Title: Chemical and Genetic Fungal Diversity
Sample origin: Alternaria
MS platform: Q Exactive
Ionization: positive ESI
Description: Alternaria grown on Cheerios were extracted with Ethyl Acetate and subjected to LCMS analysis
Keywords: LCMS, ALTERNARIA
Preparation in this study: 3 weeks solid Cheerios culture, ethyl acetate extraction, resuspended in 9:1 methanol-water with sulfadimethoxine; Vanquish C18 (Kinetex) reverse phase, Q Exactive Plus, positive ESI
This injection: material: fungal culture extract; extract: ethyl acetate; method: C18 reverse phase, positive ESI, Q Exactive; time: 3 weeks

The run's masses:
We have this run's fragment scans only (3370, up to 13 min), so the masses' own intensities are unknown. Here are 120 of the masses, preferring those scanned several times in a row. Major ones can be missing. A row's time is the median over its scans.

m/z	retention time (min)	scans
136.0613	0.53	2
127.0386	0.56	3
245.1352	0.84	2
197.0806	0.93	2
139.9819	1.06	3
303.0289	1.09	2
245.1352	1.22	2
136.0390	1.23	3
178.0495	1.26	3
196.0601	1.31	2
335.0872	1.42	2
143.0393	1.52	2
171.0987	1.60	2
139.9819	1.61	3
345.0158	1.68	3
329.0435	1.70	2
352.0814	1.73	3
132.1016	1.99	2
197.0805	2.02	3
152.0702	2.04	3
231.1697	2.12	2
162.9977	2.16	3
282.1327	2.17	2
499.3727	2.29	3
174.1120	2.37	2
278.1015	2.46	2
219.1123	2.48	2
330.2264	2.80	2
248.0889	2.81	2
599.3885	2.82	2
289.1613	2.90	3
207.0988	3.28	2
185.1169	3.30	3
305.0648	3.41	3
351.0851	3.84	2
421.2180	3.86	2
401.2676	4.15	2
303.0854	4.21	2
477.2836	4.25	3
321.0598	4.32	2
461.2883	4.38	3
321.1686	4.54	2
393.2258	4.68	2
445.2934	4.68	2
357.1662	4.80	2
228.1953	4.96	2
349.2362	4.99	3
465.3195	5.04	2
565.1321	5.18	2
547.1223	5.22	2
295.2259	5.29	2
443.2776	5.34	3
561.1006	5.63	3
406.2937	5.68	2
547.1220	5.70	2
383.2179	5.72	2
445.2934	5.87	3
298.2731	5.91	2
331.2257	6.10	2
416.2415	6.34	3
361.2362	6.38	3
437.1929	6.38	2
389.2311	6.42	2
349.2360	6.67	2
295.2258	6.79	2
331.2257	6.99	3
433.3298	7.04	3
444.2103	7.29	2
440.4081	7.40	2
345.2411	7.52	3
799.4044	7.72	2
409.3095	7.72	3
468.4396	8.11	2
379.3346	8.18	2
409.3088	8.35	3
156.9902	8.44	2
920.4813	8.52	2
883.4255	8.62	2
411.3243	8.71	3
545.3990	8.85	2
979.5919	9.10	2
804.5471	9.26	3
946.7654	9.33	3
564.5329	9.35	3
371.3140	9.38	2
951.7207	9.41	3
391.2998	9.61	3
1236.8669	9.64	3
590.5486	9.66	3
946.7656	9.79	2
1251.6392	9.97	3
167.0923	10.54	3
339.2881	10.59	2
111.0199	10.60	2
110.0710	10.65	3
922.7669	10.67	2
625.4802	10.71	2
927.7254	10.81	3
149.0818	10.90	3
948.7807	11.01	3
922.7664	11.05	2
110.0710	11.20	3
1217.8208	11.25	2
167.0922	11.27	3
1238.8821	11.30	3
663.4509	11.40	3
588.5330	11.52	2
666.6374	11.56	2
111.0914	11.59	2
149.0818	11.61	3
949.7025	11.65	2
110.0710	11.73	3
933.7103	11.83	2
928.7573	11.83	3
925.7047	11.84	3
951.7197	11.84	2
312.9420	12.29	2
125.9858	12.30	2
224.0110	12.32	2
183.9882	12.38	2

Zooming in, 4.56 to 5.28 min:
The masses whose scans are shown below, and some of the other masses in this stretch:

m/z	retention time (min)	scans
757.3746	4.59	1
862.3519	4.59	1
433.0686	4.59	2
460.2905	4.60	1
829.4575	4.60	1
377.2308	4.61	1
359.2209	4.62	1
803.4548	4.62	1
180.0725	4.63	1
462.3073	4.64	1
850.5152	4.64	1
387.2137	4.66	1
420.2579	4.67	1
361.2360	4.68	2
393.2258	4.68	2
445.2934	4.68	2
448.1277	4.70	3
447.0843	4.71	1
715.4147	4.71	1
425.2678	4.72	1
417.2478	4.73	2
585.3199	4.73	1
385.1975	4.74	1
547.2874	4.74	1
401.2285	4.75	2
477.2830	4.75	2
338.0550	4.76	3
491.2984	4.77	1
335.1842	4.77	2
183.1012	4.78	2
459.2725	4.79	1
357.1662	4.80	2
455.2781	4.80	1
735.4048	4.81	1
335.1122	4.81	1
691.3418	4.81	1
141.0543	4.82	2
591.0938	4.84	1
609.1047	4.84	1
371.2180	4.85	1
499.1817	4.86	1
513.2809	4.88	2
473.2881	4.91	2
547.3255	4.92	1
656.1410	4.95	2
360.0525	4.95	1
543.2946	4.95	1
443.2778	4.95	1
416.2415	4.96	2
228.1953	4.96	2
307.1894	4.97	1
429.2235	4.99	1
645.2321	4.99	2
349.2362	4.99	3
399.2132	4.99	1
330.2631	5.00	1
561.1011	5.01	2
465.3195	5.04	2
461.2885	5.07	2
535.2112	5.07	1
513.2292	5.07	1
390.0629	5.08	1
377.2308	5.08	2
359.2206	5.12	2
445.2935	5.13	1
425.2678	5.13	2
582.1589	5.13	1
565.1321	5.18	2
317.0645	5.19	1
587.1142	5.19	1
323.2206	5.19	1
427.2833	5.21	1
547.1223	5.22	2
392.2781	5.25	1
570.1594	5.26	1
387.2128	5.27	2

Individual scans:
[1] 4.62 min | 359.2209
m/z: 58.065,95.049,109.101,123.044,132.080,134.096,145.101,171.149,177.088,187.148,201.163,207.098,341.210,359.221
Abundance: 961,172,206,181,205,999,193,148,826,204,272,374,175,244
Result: Composition C22H31O4+; not identified further. A better scan would help confirm this. Much of the strong signal is not assigned to this ion.

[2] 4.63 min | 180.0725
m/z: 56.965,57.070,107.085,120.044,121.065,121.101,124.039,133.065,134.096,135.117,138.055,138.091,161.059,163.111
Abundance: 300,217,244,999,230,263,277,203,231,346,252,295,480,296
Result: By mass alone: 134.096 C9H12N+, 107.085 C8H11+.

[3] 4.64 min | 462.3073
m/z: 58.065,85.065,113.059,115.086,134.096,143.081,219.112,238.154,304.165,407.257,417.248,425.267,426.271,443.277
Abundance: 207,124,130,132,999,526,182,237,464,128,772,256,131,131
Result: By mass alone: 143.081 C6H11N2O2+, 134.096 C9H12N+, 115.086 C5H11N2O+, 113.059 C6H9O2+, 85.065 C5H9O+, 58.065 C3H8N+.

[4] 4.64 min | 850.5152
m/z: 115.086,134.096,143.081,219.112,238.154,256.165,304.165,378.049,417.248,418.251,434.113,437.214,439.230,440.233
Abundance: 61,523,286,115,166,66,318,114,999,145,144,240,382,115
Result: C44H68N9O8+; most likely C22H32N4O4 as [2M+NH4]+. No structure assigned. (p = 0.89). Likely class: Carboxylic acids and derivatives. This ion alone may not settle the call.
Annotated peaks: m/z 115.086 C5H11N2O+; m/z 134.096 C9H12N+; m/z 143.081 C6H11N2O2+; m/z 219.112 C12H15N2O2+; m/z 238.154 C12H20N3O2+; m/z 256.165 C12H22N3O3+; m/z 304.165 C16H22N3O3+

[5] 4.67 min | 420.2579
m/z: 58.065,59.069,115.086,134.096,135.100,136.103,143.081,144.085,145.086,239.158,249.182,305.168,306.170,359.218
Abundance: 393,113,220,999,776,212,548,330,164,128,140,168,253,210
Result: By mass alone: 143.081 C6H11N2O2+, 134.096 C9H12N+, 115.086 C5H11N2O+, 58.065 C3H8N+.

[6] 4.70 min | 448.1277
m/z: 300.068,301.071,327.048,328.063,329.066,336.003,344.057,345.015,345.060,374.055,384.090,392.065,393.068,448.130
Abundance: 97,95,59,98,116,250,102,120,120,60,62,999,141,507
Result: Reads as metal adduct ion. (p = 0.50)

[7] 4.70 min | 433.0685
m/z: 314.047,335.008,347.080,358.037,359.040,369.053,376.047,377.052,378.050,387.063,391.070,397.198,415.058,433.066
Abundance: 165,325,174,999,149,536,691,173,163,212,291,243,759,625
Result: Neutral losses: H2O to 415.058, CH2O2 to 387.063, CH2O2 + H2O to 369.053, C2H5NO2 to 358.037. Tentative formulas, best first: C19H17N2O8S+, score 0.76. Top candidate: [M+H]+ of C19H16N2O8S. If C19H17N2O8S+: peaks explained: 415.058 C19H15N2O7S+, 387.063 C18H15N2O6S+, 376.047 C17H14NO7S+, 369.053 C18H13N2O5S+, 358.037 C17H12NO6S+, 314.047 C16H12NO4S+.

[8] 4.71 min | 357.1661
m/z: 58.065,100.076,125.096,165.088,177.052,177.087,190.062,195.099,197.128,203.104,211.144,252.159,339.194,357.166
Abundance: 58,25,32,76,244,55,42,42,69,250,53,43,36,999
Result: C19H26NaO5+; most likely C19H26O5 as [M+Na]+. No structure assigned. (p = 0.88).
Annotated peaks: m/z 125.096 C8H13O+; m/z 165.088 C8H14NaO2+ (C11H12O3 lost); m/z 177.052 C8H10NaO3+ (C11H16O2 lost); m/z 177.087 C9H14NaO2+ (C10H12O3 lost); m/z 190.062 C11H10O3+•; m/z 195.099 C9H16NaO3+ (C10H10O2 lost); m/z 203.104 C11H16NaO2+ (C8H10O3 lost); m/z 357.166 precursor

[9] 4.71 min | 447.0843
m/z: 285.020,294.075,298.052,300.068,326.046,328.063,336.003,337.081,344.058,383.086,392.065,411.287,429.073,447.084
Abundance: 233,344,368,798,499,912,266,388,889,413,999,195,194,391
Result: C20H19N2O8S+; most likely C20H18N2O8S as [M+H]+. No structure assigned. (p = 0.81).
Annotated peaks: m/z 285.020 C15H9O4S+ (C5H10N2O4 lost); m/z 294.075 C17H12NO4+ (C3H7NO4S lost); m/z 298.052 C16H12NO3S+ (C4H7NO5 lost); m/z 300.068 C16H14NO3S+ (C4H5NO5 lost); m/z 328.063 C17H14NO4S+ (C3H5NO4 lost); m/z 336.003 C13H8N2O7S+•; m/z 337.081 C18H13N2O5+ (C2H6O3S lost); m/z 344.058 C17H14NO5S+ (C3H5NO3 lost); m/z 383.086 C19H15N2O7+ (CH4OS lost); m/z 392.065 C17H16N2O7S+•; m/z 429.073 C20H17N2O7S+ (H2O lost); m/z 447.084 precursor

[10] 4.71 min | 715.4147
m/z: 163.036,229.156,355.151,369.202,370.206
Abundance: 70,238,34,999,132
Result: Best ion formula, uncertain: C42H60NaO8+. (p = 0.69).
Annotated peaks: m/z 163.036 C7H8NaO3+; m/z 229.156 C14H22NaO+; m/z 369.202 C21H30NaO4+

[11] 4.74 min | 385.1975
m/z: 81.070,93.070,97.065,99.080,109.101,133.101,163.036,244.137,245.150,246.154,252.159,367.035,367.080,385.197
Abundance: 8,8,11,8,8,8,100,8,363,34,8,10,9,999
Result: C21H30NaO5+; most likely C21H30O5 as [M+Na]+. No structure assigned. (p = 0.70).
Annotated peaks: m/z 163.036 C7H8NaO3+; m/z 245.150 C14H22NaO2+ (C7H8O3 lost); m/z 385.197 precursor
Structure candidates for C21H30O5 [M+Na]+, most likely first: Talarolutin A, CC1CC(=O)C2=C(O1)OC1(C)CCC3C(C)(C)C(O)CC(=O)C3(C)C1C2 6%; CC1CC(=O)C2=C(O1)OC1(C)CCC3(O)C(C)(C)CCC(=O)C3(C)C1C2 4%; none of these 90%

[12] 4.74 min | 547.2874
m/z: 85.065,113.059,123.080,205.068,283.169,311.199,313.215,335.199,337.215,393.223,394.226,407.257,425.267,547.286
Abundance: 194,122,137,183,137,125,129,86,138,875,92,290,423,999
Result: Best ion formula, uncertain: C30H43O9+. (p = 0.59).
Annotated peaks: m/z 85.065 C5H9O+; m/z 113.059 C6H9O2+; m/z 123.080 C8H11O+; m/z 283.169 C19H23O2+; m/z 311.199 C21H27O2+; m/z 313.215 C21H29O2+; m/z 335.199 C23H27O2+; m/z 337.215 C23H29O2+; m/z 407.257 C27H35O3+ (C3H8O6 lost); m/z 425.267 C27H37O4+ (C3H6O5 lost); m/z 547.286 precursor

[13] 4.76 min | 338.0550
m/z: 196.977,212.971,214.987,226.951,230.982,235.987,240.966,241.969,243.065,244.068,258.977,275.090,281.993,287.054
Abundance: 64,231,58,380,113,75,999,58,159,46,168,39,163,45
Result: Reads as inorganic or metal-containing ion. (p = 0.80)

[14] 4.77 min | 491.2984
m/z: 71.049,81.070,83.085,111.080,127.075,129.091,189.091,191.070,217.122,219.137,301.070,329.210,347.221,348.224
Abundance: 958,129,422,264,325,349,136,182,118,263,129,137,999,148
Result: Best ion formula, uncertain: C28H43O7+. (p = 0.81).
Annotated peaks: m/z 71.049 C4H7O+; m/z 81.070 C6H9+; m/z 83.085 C6H11+; m/z 111.080 C7H11O+; m/z 127.075 C7H11O2+; m/z 129.091 C7H13O2+; m/z 189.091 C12H13O2+; m/z 191.070 C11H11O3+; m/z 217.122 C14H17O2+; m/z 219.137 C14H19O2+; m/z 329.210 C21H29O3+ (C7H14O4 lost); m/z 347.221 C21H31O4+ (C7H12O3 lost)

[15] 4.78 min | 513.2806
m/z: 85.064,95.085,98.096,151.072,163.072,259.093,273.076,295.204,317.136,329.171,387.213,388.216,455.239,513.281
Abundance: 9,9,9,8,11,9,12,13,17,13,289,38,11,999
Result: C28H42NaO7+; most likely C28H42O7 as [M+Na]+. No structure assigned. (p = 0.77).
Annotated peaks: m/z 273.076 C15H13O5+; m/z 317.136 C16H22NaO5+ (C12H20O2 lost); m/z 329.171 C18H26NaO4+ (C10H16O3 lost); m/z 387.213 C21H32NaO5+ (C7H10O2 lost); m/z 513.281 precursor

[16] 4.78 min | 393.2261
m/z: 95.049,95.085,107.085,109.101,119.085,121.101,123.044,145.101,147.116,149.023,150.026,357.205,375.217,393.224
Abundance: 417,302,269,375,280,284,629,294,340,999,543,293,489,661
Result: [M+H]+ of C22H32O6; best candidate, uncertain: Epoxyphomalin C, C=C1C(O)C(O)C2(CC3C(C)=CCC4C(C)(C(=O)O)CCCC34C)OC2C1O. (p = 0.52).
Annotated peaks: m/z 95.049 C6H7O+; m/z 95.085 C7H11+; m/z 107.085 C8H11+; m/z 109.101 C8H13+; m/z 119.085 C9H11+; m/z 121.101 C9H13+; m/z 123.044 C7H7O2+; m/z 145.101 C11H13+; m/z 147.116 C11H15+; m/z 149.023 C8H5O3+; m/z 357.205 C22H29O4+ (2 H2O lost); m/z 393.224 precursor
Structure candidates for C22H32O6 [M+H]+, most likely first: Epoxyphomalin C, C=C1C(O)C(O)C2(CC3C(C)=CCC4C(C)(C(=O)O)CCCC34C)OC2C1O 52%; none of these 48%

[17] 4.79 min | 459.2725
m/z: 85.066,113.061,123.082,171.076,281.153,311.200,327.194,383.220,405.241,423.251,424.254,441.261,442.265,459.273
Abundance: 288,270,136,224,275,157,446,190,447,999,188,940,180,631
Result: C27H39O6+; most likely C27H38O6 as [M+H]+. No structure assigned. (p = 0.71). Likely class: Steroids and steroid derivatives.
Annotated peaks: m/z 281.153 C19H21O2+ (C8H18O4 lost); m/z 311.200 C21H27O2+ (C6H12O4 lost); m/z 327.194 C21H27O3+ (C6H12O3 lost); m/z 383.220 C24H31O4+ (C3H8O2 lost); m/z 405.241 C27H33O3+ (3 H2O lost); m/z 423.251 C27H35O4+ (2 H2O lost); m/z 441.261 C27H37O5+ (H2O lost); m/z 459.273 precursor

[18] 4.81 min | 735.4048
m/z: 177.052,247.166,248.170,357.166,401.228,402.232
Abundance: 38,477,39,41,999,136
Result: C41H60NaO10+; most likely C41H60O10 as [M+Na]+. No structure assigned. This ion alone may not settle the call. (p = 0.71).
Annotated peaks: m/z 247.166 C14H24NaO2+; m/z 357.166 C19H26NaO5+; m/z 401.228 C22H34NaO5+

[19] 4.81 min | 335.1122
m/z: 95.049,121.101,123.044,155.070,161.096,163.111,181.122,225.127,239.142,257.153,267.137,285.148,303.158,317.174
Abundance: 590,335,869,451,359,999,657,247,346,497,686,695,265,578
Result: Best ion formula, uncertain: C17H19O7+. A better scan would help confirm this. (p = 0.81).
Annotated peaks: m/z 95.049 C6H7O+; m/z 121.101 C9H13+; m/z 123.044 C7H7O2+; m/z 155.070 C8H11O3+ (C9H8O4 lost); m/z 161.096 C11H13O+ (C6H6O6 lost); m/z 163.111 C11H15O+ (C6H4O6 lost)

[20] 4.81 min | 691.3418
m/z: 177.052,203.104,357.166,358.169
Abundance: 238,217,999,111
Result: Comes out with scan 8, and the two masses fit one molecule, C19H26O5, as [M+Na]+ there and [2M+Na]+ here. From this scan alone: Tentative formulas, best first: C38H52NaO10+, score 0.27.

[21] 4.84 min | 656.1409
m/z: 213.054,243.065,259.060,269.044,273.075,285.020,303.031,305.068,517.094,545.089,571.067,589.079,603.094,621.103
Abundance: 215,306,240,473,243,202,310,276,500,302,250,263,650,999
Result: Best ion formula, uncertain: C31H30NO13S+. (p = 0.80).
Annotated peaks: m/z 213.054 C13H9O3+; m/z 243.065 C14H11O4+; m/z 259.060 C14H11O5+; m/z 269.044 C15H9O5+; m/z 273.075 C15H13O5+; m/z 285.020 C15H9O4S+; m/z 303.031 C15H11O5S+; m/z 305.068 C12H17O7S+; m/z 517.094 C28H21O8S+ (C3H9NO5 lost); m/z 545.089 C29H21O9S+; m/z 571.067 C30H19O10S+; m/z 589.079 C30H21O11S+; m/z 603.094 C31H23O11S+ (2 H2O + NH3 lost); m/z 621.103 C31H25O12S+ (H2O + NH3 lost)

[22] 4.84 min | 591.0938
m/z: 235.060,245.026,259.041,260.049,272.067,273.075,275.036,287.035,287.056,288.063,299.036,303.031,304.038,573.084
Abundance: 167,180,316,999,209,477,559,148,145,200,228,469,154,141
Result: Best ion formula, uncertain: C30H23O11S+. (p = 0.77).
Annotated peaks: m/z 235.060 C12H11O5+; m/z 245.026 C13H9O3S+; m/z 259.041 C14H11O3S+; m/z 260.049 C14H12O3S+•; m/z 272.067 C15H12O5+•; m/z 273.075 C15H13O5+; m/z 275.036 C14H11O4S+; m/z 299.036 C16H11O4S+; m/z 303.031 C15H11O5S+; m/z 573.084 C30H21O10S+ (H2O lost)

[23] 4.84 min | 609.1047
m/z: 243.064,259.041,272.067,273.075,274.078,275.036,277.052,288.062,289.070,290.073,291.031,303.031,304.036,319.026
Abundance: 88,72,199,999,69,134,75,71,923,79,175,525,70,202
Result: Best ion formula, uncertain: C30H25O12S+. (p = 0.90).
Annotated peaks: m/z 243.064 C14H11O4+; m/z 259.041 C14H11O3S+; m/z 272.067 C15H12O5+•; m/z 273.075 C15H13O5+; m/z 275.036 C14H11O4S+; m/z 277.052 C14H13O4S+; m/z 289.070 C15H13O6+; m/z 291.031 C14H11O5S+; m/z 303.031 C15H11O5S+; m/z 319.026 C15H11O6S+

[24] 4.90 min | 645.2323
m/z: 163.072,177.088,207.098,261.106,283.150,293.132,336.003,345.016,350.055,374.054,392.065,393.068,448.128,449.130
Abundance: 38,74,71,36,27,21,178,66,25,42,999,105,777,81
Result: Best ion formula, uncertain: C33H39O13+. What was isolated is the M+2 isotope of that ion.

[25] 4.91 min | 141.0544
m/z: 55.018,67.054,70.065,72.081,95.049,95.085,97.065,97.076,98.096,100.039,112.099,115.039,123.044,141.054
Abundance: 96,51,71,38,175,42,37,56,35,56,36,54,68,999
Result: Neutral losses: H2O to 123.044, CO2 to 97.065, CH2O2 to 95.049, C2H2O3 to 67.054. By mass alone: 123.044 C7H7O2+, 115.039 C5H7O3+, 100.039 C4H6NO2+, 97.065 C6H9O+, 95.049 C6H7O+, 67.054 C5H7+, 55.018 C3H3O+.

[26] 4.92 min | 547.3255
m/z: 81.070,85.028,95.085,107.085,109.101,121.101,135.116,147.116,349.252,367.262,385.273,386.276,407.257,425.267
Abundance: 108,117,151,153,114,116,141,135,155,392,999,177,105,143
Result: C31H47O8+; most likely C31H46O8 as [M+H]+. No structure assigned. (p = 0.85).
Annotated peaks: m/z 81.070 C6H9+; m/z 85.028 C4H5O2+; m/z 95.085 C7H11+; m/z 107.085 C8H11+; m/z 109.101 C8H13+; m/z 121.101 C9H13+; m/z 135.116 C10H15+; m/z 147.116 C11H15+; m/z 349.252 C25H33O+ (C6H14O7 lost); m/z 367.262 C25H35O2+ (C6H12O6 lost); m/z 385.273 C25H37O3+ (C6H10O5 lost); m/z 425.267 C27H37O4+ (C4H10O4 lost)

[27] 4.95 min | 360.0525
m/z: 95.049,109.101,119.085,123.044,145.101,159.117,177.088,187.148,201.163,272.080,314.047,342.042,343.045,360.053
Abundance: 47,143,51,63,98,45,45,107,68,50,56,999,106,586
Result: C17H14NO6S+; most likely C17H13NO6S as [M+H]+. No structure assigned. (p = 0.72).
Annotated peaks: m/z 95.049 C6H7O+; m/z 123.044 C7H7O2+; m/z 314.047 C16H12NO4S+ (CH2O2 lost); m/z 342.042 C17H12NO5S+ (H2O lost); m/z 360.053 precursor

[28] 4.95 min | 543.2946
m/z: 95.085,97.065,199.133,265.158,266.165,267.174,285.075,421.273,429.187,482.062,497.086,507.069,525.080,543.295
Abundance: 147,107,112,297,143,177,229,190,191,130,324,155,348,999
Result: By mass alone: 97.065 C6H9O+, 95.085 C7H11+.

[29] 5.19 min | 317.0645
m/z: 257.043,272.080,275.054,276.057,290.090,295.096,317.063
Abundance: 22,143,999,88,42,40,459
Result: Composition C16H13O7+; not identified further. (p = 0.98). Likely class: Benzopyrans.
Annotated peaks: m/z 275.054 C14H11O6+ (C2H2O lost); m/z 317.063 precursor

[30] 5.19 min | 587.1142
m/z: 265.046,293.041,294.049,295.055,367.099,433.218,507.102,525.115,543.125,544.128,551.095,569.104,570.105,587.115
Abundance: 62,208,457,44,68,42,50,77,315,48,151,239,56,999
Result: C29H24NaO12+; most likely C29H24O12 as [M+Na]+. No structure assigned. (p = 0.91).
Annotated peaks: m/z 265.046 C14H10NaO4+; m/z 293.041 C15H10NaO5+; m/z 294.049 C15H11NaO5+•; m/z 507.102 C28H20NaO8+ (CH4O4 lost); m/z 525.115 C28H22NaO9+ (CH2O3 lost); m/z 543.125 C28H24NaO10+ (CO2 lost); m/z 569.104 C29H22NaO11+ (H2O lost); m/z 587.115 precursor

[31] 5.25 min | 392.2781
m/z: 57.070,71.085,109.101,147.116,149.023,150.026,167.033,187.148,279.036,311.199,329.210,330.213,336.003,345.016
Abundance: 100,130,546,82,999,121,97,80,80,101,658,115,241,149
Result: C23H38NO4+; most likely C23H34O4 as [M+NH4]+. No structure assigned. (p = 0.97). Likely class: Prenol lipids.
Annotated peaks: m/z 57.070 C4H9+; m/z 71.085 C5H11+; m/z 109.101 C8H13+; m/z 147.116 C11H15+; m/z 149.023 C8H5O3+; m/z 167.033 C8H7O4+; m/z 187.148 C14H19+; m/z 311.199 C21H27O2+; m/z 329.210 C21H29O3+

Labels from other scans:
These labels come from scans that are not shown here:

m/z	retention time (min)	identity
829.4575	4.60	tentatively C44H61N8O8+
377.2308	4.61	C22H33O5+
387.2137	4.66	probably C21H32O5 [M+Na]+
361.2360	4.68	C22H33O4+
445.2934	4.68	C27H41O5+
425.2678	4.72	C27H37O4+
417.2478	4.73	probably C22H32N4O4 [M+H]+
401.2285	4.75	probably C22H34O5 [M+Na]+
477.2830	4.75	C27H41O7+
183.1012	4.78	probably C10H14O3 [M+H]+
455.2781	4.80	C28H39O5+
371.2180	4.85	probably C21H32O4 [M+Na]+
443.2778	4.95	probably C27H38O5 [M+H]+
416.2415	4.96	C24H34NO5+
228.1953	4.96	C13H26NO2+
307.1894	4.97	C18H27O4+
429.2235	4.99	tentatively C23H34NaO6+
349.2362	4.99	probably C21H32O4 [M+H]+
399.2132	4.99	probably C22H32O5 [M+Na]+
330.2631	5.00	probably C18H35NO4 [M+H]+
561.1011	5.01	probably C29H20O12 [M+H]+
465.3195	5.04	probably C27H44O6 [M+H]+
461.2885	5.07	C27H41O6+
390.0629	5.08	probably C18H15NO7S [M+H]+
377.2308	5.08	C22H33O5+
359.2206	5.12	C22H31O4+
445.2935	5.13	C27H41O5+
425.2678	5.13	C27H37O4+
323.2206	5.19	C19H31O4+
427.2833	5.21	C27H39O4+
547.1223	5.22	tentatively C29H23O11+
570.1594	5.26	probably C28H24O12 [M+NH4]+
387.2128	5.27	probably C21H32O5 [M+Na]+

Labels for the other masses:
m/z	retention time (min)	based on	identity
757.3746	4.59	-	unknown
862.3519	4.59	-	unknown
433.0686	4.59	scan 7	unknown
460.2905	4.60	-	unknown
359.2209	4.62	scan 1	probably C22H31O4+ (the spectrum may be mixed)
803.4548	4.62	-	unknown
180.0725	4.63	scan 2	unknown
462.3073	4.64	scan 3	unknown
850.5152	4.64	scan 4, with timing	probably [2M+NH4]+ of the molecule that gives 417.2478 (C22H32N4O4)
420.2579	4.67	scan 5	unknown
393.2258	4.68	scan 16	tentatively Epoxyphomalin C, C22H32O6 [M+H]+
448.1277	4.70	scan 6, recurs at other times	probably a metal adduct ion (perhaps background, or a peak's tail)
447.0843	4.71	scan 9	probably C20H18N2O8S [M+H]+
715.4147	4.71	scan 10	tentatively C42H60NaO8+
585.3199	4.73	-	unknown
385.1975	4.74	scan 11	probably C21H30O5 [M+Na]+
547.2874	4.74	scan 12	tentatively C30H43O9+
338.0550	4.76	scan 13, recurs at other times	probably an inorganic or metal-containing ion (perhaps background, or a peak's tail)
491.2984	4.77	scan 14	tentatively C28H43O7+
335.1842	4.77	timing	probably [M+H]+ of the molecule that gives 357.1662 (C19H26O5)
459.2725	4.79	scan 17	probably C27H38O6 [M+H]+
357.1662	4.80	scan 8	probably C19H26O5 [M+Na]+
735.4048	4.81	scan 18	probably C41H60O10 [M+Na]+
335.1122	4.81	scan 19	tentatively C17H19O7+
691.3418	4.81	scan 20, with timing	probably [2M+Na]+ of the molecule that gives 357.1662 (C19H26O5)
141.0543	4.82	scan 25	unknown
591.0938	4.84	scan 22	tentatively C30H23O11S+
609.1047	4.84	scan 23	tentatively C30H25O12S+
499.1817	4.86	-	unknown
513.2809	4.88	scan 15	probably C28H42O7 [M+Na]+
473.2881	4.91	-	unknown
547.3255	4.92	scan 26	probably C31H46O8 [M+H]+
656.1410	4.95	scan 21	tentatively C31H30NO13S+
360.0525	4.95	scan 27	probably C17H13NO6S [M+H]+
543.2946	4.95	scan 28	unknown
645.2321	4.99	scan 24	perhaps an isotope peak of C33H39O13+
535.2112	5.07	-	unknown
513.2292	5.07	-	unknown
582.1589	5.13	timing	probably [M+NH4]+ of the molecule that gives 587.1142 (C29H24O12)
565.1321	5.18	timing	probably [M+H]+ of the molecule that gives 587.1142 (C29H24O12)
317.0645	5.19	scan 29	C16H13O7+
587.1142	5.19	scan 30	probably C29H24O12 [M+Na]+
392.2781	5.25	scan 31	probably C23H34O4 [M+NH4]+

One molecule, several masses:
- At 4.73 min, 2 masses probably come from one molecule, C22H32N4O4: 417.2478 [M+H]+ and 850.5152 [2M+NH4]+.
- At 4.80 min, 3 masses probably come from one molecule, C19H26O5: 357.1662 [M+Na]+, 335.1842 [M+H]+ and 691.3418 [2M+Na]+.
- At 5.19 min, 3 masses probably come from one molecule, C29H24O12: 587.1142 [M+Na]+, 565.1321 [M+H]+ and 582.1589 [M+NH4]+.